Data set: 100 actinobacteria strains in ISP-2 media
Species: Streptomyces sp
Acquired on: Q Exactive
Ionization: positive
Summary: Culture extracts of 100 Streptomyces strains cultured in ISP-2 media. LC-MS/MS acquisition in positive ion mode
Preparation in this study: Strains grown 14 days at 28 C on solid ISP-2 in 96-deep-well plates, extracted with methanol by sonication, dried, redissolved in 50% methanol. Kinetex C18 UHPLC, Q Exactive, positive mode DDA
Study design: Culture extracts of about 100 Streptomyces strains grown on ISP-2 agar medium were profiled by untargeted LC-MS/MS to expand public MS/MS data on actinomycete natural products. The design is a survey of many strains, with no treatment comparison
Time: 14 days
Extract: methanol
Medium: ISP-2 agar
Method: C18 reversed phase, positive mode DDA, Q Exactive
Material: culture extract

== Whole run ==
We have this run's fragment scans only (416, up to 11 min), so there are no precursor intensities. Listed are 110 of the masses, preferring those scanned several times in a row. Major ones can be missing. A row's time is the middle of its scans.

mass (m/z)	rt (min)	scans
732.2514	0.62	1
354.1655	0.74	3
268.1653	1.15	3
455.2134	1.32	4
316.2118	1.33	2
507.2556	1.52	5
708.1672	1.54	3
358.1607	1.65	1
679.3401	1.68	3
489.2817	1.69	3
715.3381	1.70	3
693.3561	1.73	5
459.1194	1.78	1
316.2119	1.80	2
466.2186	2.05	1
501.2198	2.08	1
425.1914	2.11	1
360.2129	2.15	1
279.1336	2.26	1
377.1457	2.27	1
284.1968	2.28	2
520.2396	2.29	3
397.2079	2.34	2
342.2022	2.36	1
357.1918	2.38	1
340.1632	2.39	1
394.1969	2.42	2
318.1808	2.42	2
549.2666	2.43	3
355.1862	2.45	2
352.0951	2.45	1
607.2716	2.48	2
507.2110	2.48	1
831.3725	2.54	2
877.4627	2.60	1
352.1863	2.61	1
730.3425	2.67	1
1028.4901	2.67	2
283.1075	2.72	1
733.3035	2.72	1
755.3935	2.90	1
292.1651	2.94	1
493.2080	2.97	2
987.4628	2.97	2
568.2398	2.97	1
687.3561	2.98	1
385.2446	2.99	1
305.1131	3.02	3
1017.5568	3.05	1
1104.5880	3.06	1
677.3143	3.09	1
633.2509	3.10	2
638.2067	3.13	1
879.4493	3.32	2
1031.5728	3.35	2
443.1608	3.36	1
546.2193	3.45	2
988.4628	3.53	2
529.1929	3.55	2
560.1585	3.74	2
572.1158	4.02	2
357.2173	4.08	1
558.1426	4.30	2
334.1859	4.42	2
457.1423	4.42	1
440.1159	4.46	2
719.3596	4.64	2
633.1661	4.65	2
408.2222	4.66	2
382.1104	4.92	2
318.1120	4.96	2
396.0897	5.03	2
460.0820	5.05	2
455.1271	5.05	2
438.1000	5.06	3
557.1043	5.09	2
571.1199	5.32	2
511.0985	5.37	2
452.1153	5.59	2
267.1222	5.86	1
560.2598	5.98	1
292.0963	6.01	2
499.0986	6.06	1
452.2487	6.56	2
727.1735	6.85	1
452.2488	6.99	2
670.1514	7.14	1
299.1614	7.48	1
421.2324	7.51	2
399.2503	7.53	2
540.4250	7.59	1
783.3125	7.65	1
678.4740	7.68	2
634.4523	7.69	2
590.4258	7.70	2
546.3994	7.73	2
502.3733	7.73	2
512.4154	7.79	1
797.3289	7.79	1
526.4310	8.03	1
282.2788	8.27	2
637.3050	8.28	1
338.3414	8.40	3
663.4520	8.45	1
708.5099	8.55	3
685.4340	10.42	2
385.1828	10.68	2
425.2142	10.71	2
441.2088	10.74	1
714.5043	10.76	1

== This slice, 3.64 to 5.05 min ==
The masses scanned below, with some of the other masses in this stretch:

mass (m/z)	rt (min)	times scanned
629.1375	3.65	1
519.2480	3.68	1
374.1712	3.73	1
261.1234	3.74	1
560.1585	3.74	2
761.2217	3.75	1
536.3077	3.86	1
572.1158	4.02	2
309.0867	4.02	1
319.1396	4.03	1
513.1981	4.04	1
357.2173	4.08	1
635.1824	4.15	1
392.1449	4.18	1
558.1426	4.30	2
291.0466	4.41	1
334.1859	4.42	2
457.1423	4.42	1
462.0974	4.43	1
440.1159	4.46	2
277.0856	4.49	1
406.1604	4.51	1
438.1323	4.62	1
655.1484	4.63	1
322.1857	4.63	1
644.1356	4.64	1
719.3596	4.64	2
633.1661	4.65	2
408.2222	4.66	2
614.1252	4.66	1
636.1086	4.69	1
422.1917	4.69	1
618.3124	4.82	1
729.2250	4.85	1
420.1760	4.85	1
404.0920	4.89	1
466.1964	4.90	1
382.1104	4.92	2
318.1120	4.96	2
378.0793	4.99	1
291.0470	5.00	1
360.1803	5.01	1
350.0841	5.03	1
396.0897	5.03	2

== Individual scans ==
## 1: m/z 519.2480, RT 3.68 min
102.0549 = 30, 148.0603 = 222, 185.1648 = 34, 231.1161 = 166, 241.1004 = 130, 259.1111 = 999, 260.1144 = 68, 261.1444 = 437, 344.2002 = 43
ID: Candidate ion formulas, none certain: C30H35N2O6+, score 0.23.

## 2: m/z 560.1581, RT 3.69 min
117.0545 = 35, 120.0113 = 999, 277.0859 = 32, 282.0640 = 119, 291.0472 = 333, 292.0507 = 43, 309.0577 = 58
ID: Candidate ion formulas, none certain: C27H30NO10S+, score 0.72. Under C27H30NO10S+: assigned product ions: 309.0577 C18H13O3S+, 291.0472 C18H11O2S+, 282.0640 C9H16NO7S+, 120.0113 C3H6NO2S+.

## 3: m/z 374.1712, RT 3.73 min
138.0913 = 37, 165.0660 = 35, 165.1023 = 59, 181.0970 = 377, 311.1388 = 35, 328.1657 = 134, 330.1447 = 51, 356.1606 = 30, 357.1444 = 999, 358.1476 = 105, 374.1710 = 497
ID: Ion formula C19H24N3O5+; adduct and structure open. Confidence 0.98.
Peaks: m/z 374.1710 C19H24N3O5+ (precursor) | m/z 357.1444 C19H21N2O5+ | m/z 330.1447 C17H20N3O4+ | m/z 328.1657 C18H22N3O3+ | m/z 181.0970 C9H13N2O2+ | m/z 165.1023 C9H13N2O+

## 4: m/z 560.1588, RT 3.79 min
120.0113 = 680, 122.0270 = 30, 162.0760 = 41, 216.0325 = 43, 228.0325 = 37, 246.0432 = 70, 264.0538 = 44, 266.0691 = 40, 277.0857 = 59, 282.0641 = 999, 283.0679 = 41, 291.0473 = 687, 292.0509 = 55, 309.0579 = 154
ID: Candidate ion formulas, none certain: C27H30NO10S+, score 0.67. Under C27H30NO10S+: fragment formulas: 309.0579 C18H13O3S+, 291.0473 C18H11O2S+, 282.0641 C9H16NO7S+, 277.0857 C18H13O3+, 264.0538 C9H14NO6S+, 246.0432 C9H12NO5S+, 216.0325 C8H10NO4S+, 162.0760 C6H12NO4+, 120.0113 C3H6NO2S+.

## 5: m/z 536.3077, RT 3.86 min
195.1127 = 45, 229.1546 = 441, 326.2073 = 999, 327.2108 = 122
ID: Likely formula C26H41N5O7 ([M+H]+, ion C26H42N5O7+). Confidence 0.99.
Peaks: m/z 326.2073 C16H28N3O4+ | m/z 229.1546 C11H21N2O3+ | m/z 195.1127 C10H15N2O2+
Ranked candidates for C26H41N5O7 [M+H]+: CCC(C)C(NC(=O)C1CCCN1C(=O)C1CCCN1C(=O)C(NC(=O)C1CCC(=O)N1)C(C)C)C(=O)O (in silico) (10%) | CC(C)CC(NC(=O)C1CCCN1C(=O)C1CCCN1C(=O)C(NC(=O)C1CCC(=O)N1)C(C)C)C(=O)O (in silico) (6%) | something else (84%)

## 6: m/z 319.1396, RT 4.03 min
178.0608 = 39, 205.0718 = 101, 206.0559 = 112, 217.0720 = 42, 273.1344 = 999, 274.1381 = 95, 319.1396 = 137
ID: Likely formula C15H18N4O4 ([M+H]+, ion C15H19N4O4+). Confidence 0.96.
Peaks: m/z 319.1396 C15H19N4O4+ (precursor) | m/z 273.1344 C14H17N4O2+ | m/z 217.0720 C10H9N4O2+ | m/z 206.0559 C9H8N3O3+ | m/z 205.0718 C9H9N4O2+
Ranked candidates for C15H18N4O4 [M+H]+: CCC(C)C(NC(=O)c1ccc2nc(C)[nH]c(=O)c2n1)C(=O)O (in silico) (15%) | something else (85%)

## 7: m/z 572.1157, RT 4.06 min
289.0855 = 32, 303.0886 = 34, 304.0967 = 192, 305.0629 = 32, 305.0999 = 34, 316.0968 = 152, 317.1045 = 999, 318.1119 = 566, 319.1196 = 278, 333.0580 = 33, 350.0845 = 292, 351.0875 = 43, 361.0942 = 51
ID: Candidate ion formulas, none certain: C28H23NNaO11+, score 0.15.

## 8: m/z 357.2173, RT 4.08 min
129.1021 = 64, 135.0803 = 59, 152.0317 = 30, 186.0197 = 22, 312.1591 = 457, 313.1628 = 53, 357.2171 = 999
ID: Likely formula C21H28N2O3 ([M+H]+, ion C21H29N2O3+). Confidence 0.95.
Peaks: m/z 357.2171 C21H29N2O3+ (precursor) | m/z 312.1591 C19H22NO3+ | m/z 135.0803 C9H11O+ | m/z 129.1021 C6H13N2O+
Ranked candidates for C21H28N2O3 [M+H]+: CN(C)CCCNC(=O)Oc1ccc(C(C)(C)c2ccc(O)cc2)cc1 (in silico) (15%) | something else (85%)

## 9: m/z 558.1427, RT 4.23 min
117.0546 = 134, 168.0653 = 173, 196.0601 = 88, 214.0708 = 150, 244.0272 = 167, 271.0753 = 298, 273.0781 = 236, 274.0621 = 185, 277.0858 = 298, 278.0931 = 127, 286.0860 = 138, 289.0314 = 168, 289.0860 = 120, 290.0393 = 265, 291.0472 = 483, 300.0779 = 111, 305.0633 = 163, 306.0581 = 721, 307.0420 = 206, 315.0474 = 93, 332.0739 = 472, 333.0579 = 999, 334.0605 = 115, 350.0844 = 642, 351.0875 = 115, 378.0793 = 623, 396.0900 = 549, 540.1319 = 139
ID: Losses from the precursor: H2O to 540.1319, C6H10O5 to 396.0900, C6H12O6 to 378.0793. Candidate ion formulas, none certain: C27H28NO10S+, score 0.61; C21H29NNaO15+, score 0.38. The first would be C27H27NO10S as [M+H]+. Under C27H28NO10S+: assigned ions: 540.1319 C27H26NO9S+, 396.0900 C21H18NO5S+, 378.0793 C21H16NO4S+, 350.0844 C20H16NO3S+, 333.0579 C20H13O3S+, 332.0739 C20H14NO2S+, 315.0474 C20H11O2S+, 307.0420 C18H11O3S+, 306.0581 C18H12NO2S+, 305.0633 C19H13O2S+, 291.0472 C18H11O2S+, 289.0860 C19H13O3+, 286.0860 C19H12NO2+, 277.0858 C18H13O3+, 273.0781 C12H17O5S+, 271.0753 C19H11O2+, 244.0272 C9H10NO5S+, 214.0708 C9H12NO5+, 196.0601 C9H10NO4+, 168.0653 C8H10NO3+, 117.0546 C5H9O3+.

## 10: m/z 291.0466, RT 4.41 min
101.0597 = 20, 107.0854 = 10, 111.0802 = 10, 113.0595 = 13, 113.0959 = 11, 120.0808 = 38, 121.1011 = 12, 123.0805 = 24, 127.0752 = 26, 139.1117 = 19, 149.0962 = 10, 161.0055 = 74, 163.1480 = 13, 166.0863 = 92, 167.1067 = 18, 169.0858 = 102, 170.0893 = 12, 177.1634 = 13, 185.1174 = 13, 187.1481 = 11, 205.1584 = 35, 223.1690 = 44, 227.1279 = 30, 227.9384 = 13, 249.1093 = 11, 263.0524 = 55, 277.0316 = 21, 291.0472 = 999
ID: Losses from the precursor: CO to 263.0524. Fragments with one fitting formula: 123.0805 C8H11O+, 107.0854 C8H11+. Candidate ion formulas, none certain: C10H15N2O4S2+, score 0.27.

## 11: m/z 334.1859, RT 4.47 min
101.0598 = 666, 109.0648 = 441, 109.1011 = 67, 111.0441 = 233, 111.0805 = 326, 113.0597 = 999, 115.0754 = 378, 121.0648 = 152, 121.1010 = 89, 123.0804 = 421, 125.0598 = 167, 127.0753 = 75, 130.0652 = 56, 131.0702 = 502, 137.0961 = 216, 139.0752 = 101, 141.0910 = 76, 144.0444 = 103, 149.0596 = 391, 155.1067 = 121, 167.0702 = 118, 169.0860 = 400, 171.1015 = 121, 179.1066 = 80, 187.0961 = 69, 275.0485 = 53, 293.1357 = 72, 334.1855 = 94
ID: Likely formula C15H24O7 ([M+NH4]+, ion C15H28NO7+). Confidence 0.87.
Peaks: m/z 334.1855 C15H28NO7+ (precursor) | m/z 187.0961 C9H15O4+ | m/z 179.1066 C11H15O2+ | m/z 171.1015 C9H15O3+ | m/z 169.0860 C9H13O3+ | m/z 167.0702 C9H11O3+ | m/z 155.1067 C9H15O2+ | m/z 149.0596 C9H9O2+ | m/z 141.0910 C8H13O2+ | m/z 139.0752 C8H11O2+ | m/z 137.0961 C9H13O+ | m/z 131.0702 C6H11O3+ | m/z 127.0753 C7H11O2+ | m/z 125.0598 C7H9O2+ | m/z 123.0804 C8H11O+ | m/z 121.1010 C9H13+ | m/z 121.0648 C8H9O+ | m/z 115.0754 C6H11O2+ | m/z 113.0597 C6H9O2+ | m/z 111.0805 C7H11O+ | m/z 111.0441 C6H7O2+ | m/z 109.1011 C8H13+ | m/z 109.0648 C7H9O+ | m/z 101.0598 C5H9O2+

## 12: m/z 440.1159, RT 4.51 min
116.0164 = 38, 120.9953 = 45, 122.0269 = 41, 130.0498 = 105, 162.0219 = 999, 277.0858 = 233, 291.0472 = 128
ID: Ion formula probably C23H22NO6S+. Confidence 0.64.
Peaks: m/z 291.0472 C18H11O2S+ | m/z 277.0858 C18H13O3+ | m/z 162.0219 C5H8NO3S+ | m/z 130.0498 C5H8NO3+ | m/z 122.0269 C3H8NO2S+ | m/z 120.9953 C3H5O3S+

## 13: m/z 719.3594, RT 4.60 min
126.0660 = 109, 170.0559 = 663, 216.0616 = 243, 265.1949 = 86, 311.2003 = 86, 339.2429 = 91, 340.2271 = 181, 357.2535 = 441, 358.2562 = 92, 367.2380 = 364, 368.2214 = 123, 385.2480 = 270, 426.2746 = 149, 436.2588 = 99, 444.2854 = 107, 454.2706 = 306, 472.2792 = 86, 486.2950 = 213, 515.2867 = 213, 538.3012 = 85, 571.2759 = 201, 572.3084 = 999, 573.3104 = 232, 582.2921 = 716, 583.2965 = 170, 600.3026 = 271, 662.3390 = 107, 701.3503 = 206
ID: Losses from the precursor: H2O to 701.3503. Fragments with one fitting formula: 170.0559 C6H8N3O3+, 126.0660 C5H8N3O+.

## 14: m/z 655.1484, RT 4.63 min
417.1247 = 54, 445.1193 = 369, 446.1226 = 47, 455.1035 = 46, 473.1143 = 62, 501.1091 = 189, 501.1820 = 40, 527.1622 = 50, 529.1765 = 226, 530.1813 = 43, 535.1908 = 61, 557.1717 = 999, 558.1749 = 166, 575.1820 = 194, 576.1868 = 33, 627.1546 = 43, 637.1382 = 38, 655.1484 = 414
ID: Losses from the precursor: HPO3 to 575.1820, H3PO4 to 557.1717. Candidate ion formulas, none certain: C22H32N4O17P+, score 0.41.

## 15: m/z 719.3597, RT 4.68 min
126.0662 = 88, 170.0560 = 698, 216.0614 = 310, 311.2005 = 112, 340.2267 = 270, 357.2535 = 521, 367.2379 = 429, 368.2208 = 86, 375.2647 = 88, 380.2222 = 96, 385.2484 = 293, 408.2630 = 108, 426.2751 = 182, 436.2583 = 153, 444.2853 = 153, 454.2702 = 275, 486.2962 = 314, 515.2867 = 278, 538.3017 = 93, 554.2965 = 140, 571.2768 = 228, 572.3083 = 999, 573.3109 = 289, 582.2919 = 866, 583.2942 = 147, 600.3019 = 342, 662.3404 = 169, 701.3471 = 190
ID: Losses from the precursor: H2O to 701.3471. Fragments with one fitting formula: 126.0662 C5H8N3O+. Candidate ion formulas, none certain: C34H51N6O11+, score 0.09.

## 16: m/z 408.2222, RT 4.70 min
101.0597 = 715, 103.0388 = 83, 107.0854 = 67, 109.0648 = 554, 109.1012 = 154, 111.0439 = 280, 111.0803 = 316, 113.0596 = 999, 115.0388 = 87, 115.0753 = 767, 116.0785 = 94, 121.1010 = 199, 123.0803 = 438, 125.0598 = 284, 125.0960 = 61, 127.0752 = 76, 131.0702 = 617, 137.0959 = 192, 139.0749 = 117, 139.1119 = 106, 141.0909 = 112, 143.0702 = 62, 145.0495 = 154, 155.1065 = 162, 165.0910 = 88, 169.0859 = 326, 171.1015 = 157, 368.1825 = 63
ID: Likely formula C18H30O9 ([M+NH4]+, ion C18H34NO9+). Confidence 0.76.
Peaks: m/z 171.1015 C9H15O3+ | m/z 169.0859 C9H13O3+ | m/z 165.0910 C10H13O2+ | m/z 155.1065 C9H15O2+ | m/z 145.0495 C6H9O4+ | m/z 143.0702 C7H11O3+ | m/z 141.0909 C8H13O2+ | m/z 139.1119 C9H15O+ | m/z 139.0749 C8H11O2+ | m/z 137.0959 C9H13O+ | m/z 131.0702 C6H11O3+ | m/z 127.0752 C7H11O2+ | m/z 125.0960 C8H13O+ | m/z 125.0598 C7H9O2+ | m/z 123.0803 C8H11O+ | m/z 121.1010 C9H13+ | m/z 115.0753 C6H11O2+ | m/z 115.0388 C5H7O3+ | m/z 113.0596 C6H9O2+ | m/z 111.0803 C7H11O+ | m/z 111.0439 C6H7O2+ | m/z 109.1012 C8H13+ | m/z 109.0648 C7H9O+ | m/z 107.0854 C8H11+ | m/z 103.0388 C4H7O3+ | m/z 101.0597 C5H9O2+

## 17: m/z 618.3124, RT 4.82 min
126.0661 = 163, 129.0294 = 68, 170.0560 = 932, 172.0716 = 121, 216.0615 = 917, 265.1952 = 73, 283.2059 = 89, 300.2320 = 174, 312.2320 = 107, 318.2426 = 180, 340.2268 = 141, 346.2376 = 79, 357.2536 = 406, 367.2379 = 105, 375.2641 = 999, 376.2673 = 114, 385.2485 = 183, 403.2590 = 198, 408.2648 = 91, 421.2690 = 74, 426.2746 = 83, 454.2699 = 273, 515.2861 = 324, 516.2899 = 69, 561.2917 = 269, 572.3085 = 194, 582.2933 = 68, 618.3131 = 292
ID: Losses from the precursor: CH2O2 to 572.3085. Fragments with one fitting formula: 172.0716 C6H10N3O3+, 126.0661 C5H8N3O+.

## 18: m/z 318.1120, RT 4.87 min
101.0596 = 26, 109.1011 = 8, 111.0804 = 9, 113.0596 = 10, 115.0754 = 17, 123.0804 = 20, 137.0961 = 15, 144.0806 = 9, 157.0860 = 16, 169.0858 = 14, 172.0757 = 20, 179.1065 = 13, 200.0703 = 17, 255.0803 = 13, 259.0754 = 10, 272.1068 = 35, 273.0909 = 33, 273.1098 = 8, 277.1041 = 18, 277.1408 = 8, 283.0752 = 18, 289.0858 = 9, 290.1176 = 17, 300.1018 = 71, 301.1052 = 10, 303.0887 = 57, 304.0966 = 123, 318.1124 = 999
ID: Likely formula C20H15NO3 ([M+H]+, ion C20H16NO3+). Confidence 0.97.
Peaks: m/z 318.1124 C20H16NO3+ (precursor) | m/z 304.0966 C19H14NO3+ | m/z 303.0887 C19H13NO3+• | m/z 300.1018 C20H14NO2+ | m/z 290.1176 C19H16NO2+ | m/z 289.0858 C19H13O3+ | m/z 283.0752 C20H11O2+ | m/z 273.0909 C19H13O2+ | m/z 272.1068 C19H14NO+ | m/z 259.0754 C18H11O2+ | m/z 255.0803 C19H11O+ | m/z 200.0703 C12H10NO2+ | m/z 172.0757 C11H10NO+ | m/z 144.0806 C10H10N+ | m/z 113.0596 C6H9O2+

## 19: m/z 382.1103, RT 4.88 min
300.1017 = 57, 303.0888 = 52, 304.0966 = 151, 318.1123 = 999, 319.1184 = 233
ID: Ion formula probably C21H20NO4S+. Confidence 0.51.
Peaks: m/z 318.1123 C20H16NO3+ | m/z 304.0966 C19H14NO3+ | m/z 300.1017 C20H14NO2+

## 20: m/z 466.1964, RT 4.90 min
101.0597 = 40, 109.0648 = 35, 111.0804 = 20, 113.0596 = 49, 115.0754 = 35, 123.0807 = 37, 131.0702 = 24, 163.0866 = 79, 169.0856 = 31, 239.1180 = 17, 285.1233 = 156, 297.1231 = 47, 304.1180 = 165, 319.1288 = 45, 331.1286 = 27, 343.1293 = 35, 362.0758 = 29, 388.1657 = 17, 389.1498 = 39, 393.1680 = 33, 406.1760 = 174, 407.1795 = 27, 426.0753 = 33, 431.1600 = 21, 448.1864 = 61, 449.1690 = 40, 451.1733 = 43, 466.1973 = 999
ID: Ion formula probably C25H28N3O6+. Confidence 0.85.
Peaks: m/z 466.1973 C25H28N3O6+ (precursor) | m/z 451.1733 C24H25N3O6+• | m/z 449.1690 C25H25N2O6+ | m/z 448.1864 C25H26N3O5+ | m/z 431.1600 C25H23N2O5+ | m/z 406.1760 C23H24N3O4+ | m/z 389.1498 C23H21N2O4+ | m/z 388.1657 C23H22N3O3+ | m/z 343.1293 C18H19N2O5+ | m/z 331.1286 C17H19N2O5+ | m/z 319.1288 C16H19N2O5+ | m/z 304.1180 C16H18NO5+ | m/z 297.1231 C17H17N2O3+ | m/z 285.1233 C16H17N2O3+ | m/z 239.1180 C15H15N2O+ | m/z 169.0856 C9H13O3+ | m/z 163.0866 C9H11N2O+ | m/z 131.0702 C6H11O3+ | m/z 123.0807 C8H11O+ | m/z 115.0754 C6H11O2+ | m/z 113.0596 C6H9O2+ | m/z 111.0804 C7H11O+ | m/z 109.0648 C7H9O+ | m/z 101.0597 C5H9O2+
Ranked candidates for C25H27N3O6 [M+H]+: Uroerythrin, C=CC1=C(C)C(=O)N=C1C=c1[nH]c(=Cc2[nH]c(O)c(C)c2CCC(=O)O)c(CCC(=O)O)c1C (14%) | C=CC1=C(C)C(=Cc2[nH]c(C=C3NC(=O)C(C)=C3CCC(=O)O)c(CCC(=O)O)c2C)NC1=O (6%) | C=CC1=C(C)C(=O)NC1=Cc1[nH]c(C=C2NC(=O)C(C)=C2CCC(=O)O)c(CCC(=O)O)c1C (6%) | C=CC1=C(C)C(C=c2[nH]c(=Cc3[nH]c(O)c(C)c3CCC(=O)O)c(CCC(=O)O)c2C)=NC1=O (4%) | something else (70%)

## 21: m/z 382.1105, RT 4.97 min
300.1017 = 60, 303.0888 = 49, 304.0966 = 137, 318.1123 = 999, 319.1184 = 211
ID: Ion formula probably C21H20NO4S+. Confidence 0.51.
Peaks: m/z 318.1123 C20H16NO3+ | m/z 304.0966 C19H14NO3+ | m/z 300.1017 C20H14NO2+

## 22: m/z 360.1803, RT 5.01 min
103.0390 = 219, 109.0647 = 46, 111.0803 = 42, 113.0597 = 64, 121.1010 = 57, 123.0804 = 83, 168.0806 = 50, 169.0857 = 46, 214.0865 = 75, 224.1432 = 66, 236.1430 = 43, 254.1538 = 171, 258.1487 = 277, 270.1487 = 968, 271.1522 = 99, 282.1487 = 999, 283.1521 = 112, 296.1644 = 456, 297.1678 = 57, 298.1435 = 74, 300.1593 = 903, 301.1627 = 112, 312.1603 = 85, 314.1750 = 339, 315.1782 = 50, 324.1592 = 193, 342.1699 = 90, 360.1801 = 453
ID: Likely formula C20H25NO5 ([M+H]+, ion C20H26NO5+). Confidence 0.78.
Peaks: m/z 360.1801 C20H26NO5+ (precursor) | m/z 342.1699 C20H24NO4+ | m/z 324.1592 C20H22NO3+ | m/z 314.1750 C19H24NO3+ | m/z 312.1603 C19H22NO3+ | m/z 300.1593 C18H22NO3+ | m/z 298.1435 C18H20NO3+ | m/z 296.1644 C19H22NO2+ | m/z 282.1487 C18H20NO2+ | m/z 270.1487 C17H20NO2+ | m/z 258.1487 C16H20NO2+ | m/z 254.1538 C17H20NO+ | m/z 236.1430 C17H18N+ | m/z 224.1432 C16H18N+ | m/z 214.0865 C13H12NO2+ | m/z 169.0857 C9H13O3+ | m/z 168.0806 C12H10N+ | m/z 123.0804 C8H11O+ | m/z 121.1010 C9H13+ | m/z 113.0597 C6H9O2+ | m/z 111.0803 C7H11O+ | m/z 109.0647 C7H9O+ | m/z 103.0390 C4H7O3+

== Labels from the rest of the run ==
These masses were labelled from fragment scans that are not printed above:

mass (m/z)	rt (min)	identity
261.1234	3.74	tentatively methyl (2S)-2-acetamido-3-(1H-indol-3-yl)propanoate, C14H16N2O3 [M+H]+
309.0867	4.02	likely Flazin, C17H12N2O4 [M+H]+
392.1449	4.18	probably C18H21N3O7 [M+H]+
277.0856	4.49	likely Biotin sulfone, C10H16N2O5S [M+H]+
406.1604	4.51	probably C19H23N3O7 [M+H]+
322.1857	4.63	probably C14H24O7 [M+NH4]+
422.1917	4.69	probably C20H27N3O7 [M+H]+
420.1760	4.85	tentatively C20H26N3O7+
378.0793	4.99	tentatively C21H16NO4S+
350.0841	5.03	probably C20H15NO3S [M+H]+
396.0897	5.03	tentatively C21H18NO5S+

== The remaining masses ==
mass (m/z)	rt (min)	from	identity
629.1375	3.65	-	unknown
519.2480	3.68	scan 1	unknown
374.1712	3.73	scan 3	C19H24N3O5+
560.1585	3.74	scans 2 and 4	unknown
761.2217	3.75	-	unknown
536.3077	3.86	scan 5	probably C26H41N5O7 [M+H]+
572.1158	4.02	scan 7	unknown
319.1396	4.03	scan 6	probably C15H18N4O4 [M+H]+
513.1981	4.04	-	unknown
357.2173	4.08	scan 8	probably C21H28N2O3 [M+H]+
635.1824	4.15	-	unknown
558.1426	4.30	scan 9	unknown
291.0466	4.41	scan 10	unknown
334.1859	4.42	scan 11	probably C15H24O7 [M+NH4]+
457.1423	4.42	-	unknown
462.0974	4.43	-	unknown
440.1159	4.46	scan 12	tentatively C23H22NO6S+
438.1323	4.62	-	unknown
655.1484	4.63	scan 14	unknown
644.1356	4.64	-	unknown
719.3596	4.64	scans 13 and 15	unknown
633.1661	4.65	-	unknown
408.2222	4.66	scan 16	probably C18H30O9 [M+NH4]+
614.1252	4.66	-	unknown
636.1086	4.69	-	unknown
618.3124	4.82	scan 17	unknown
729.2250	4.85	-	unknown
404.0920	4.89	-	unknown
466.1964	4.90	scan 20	tentatively C25H28N3O6+
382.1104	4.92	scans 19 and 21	tentatively C21H20NO4S+
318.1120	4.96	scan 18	probably C20H15NO3 [M+H]+
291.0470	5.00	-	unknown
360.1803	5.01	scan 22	probably C20H25NO5 [M+H]+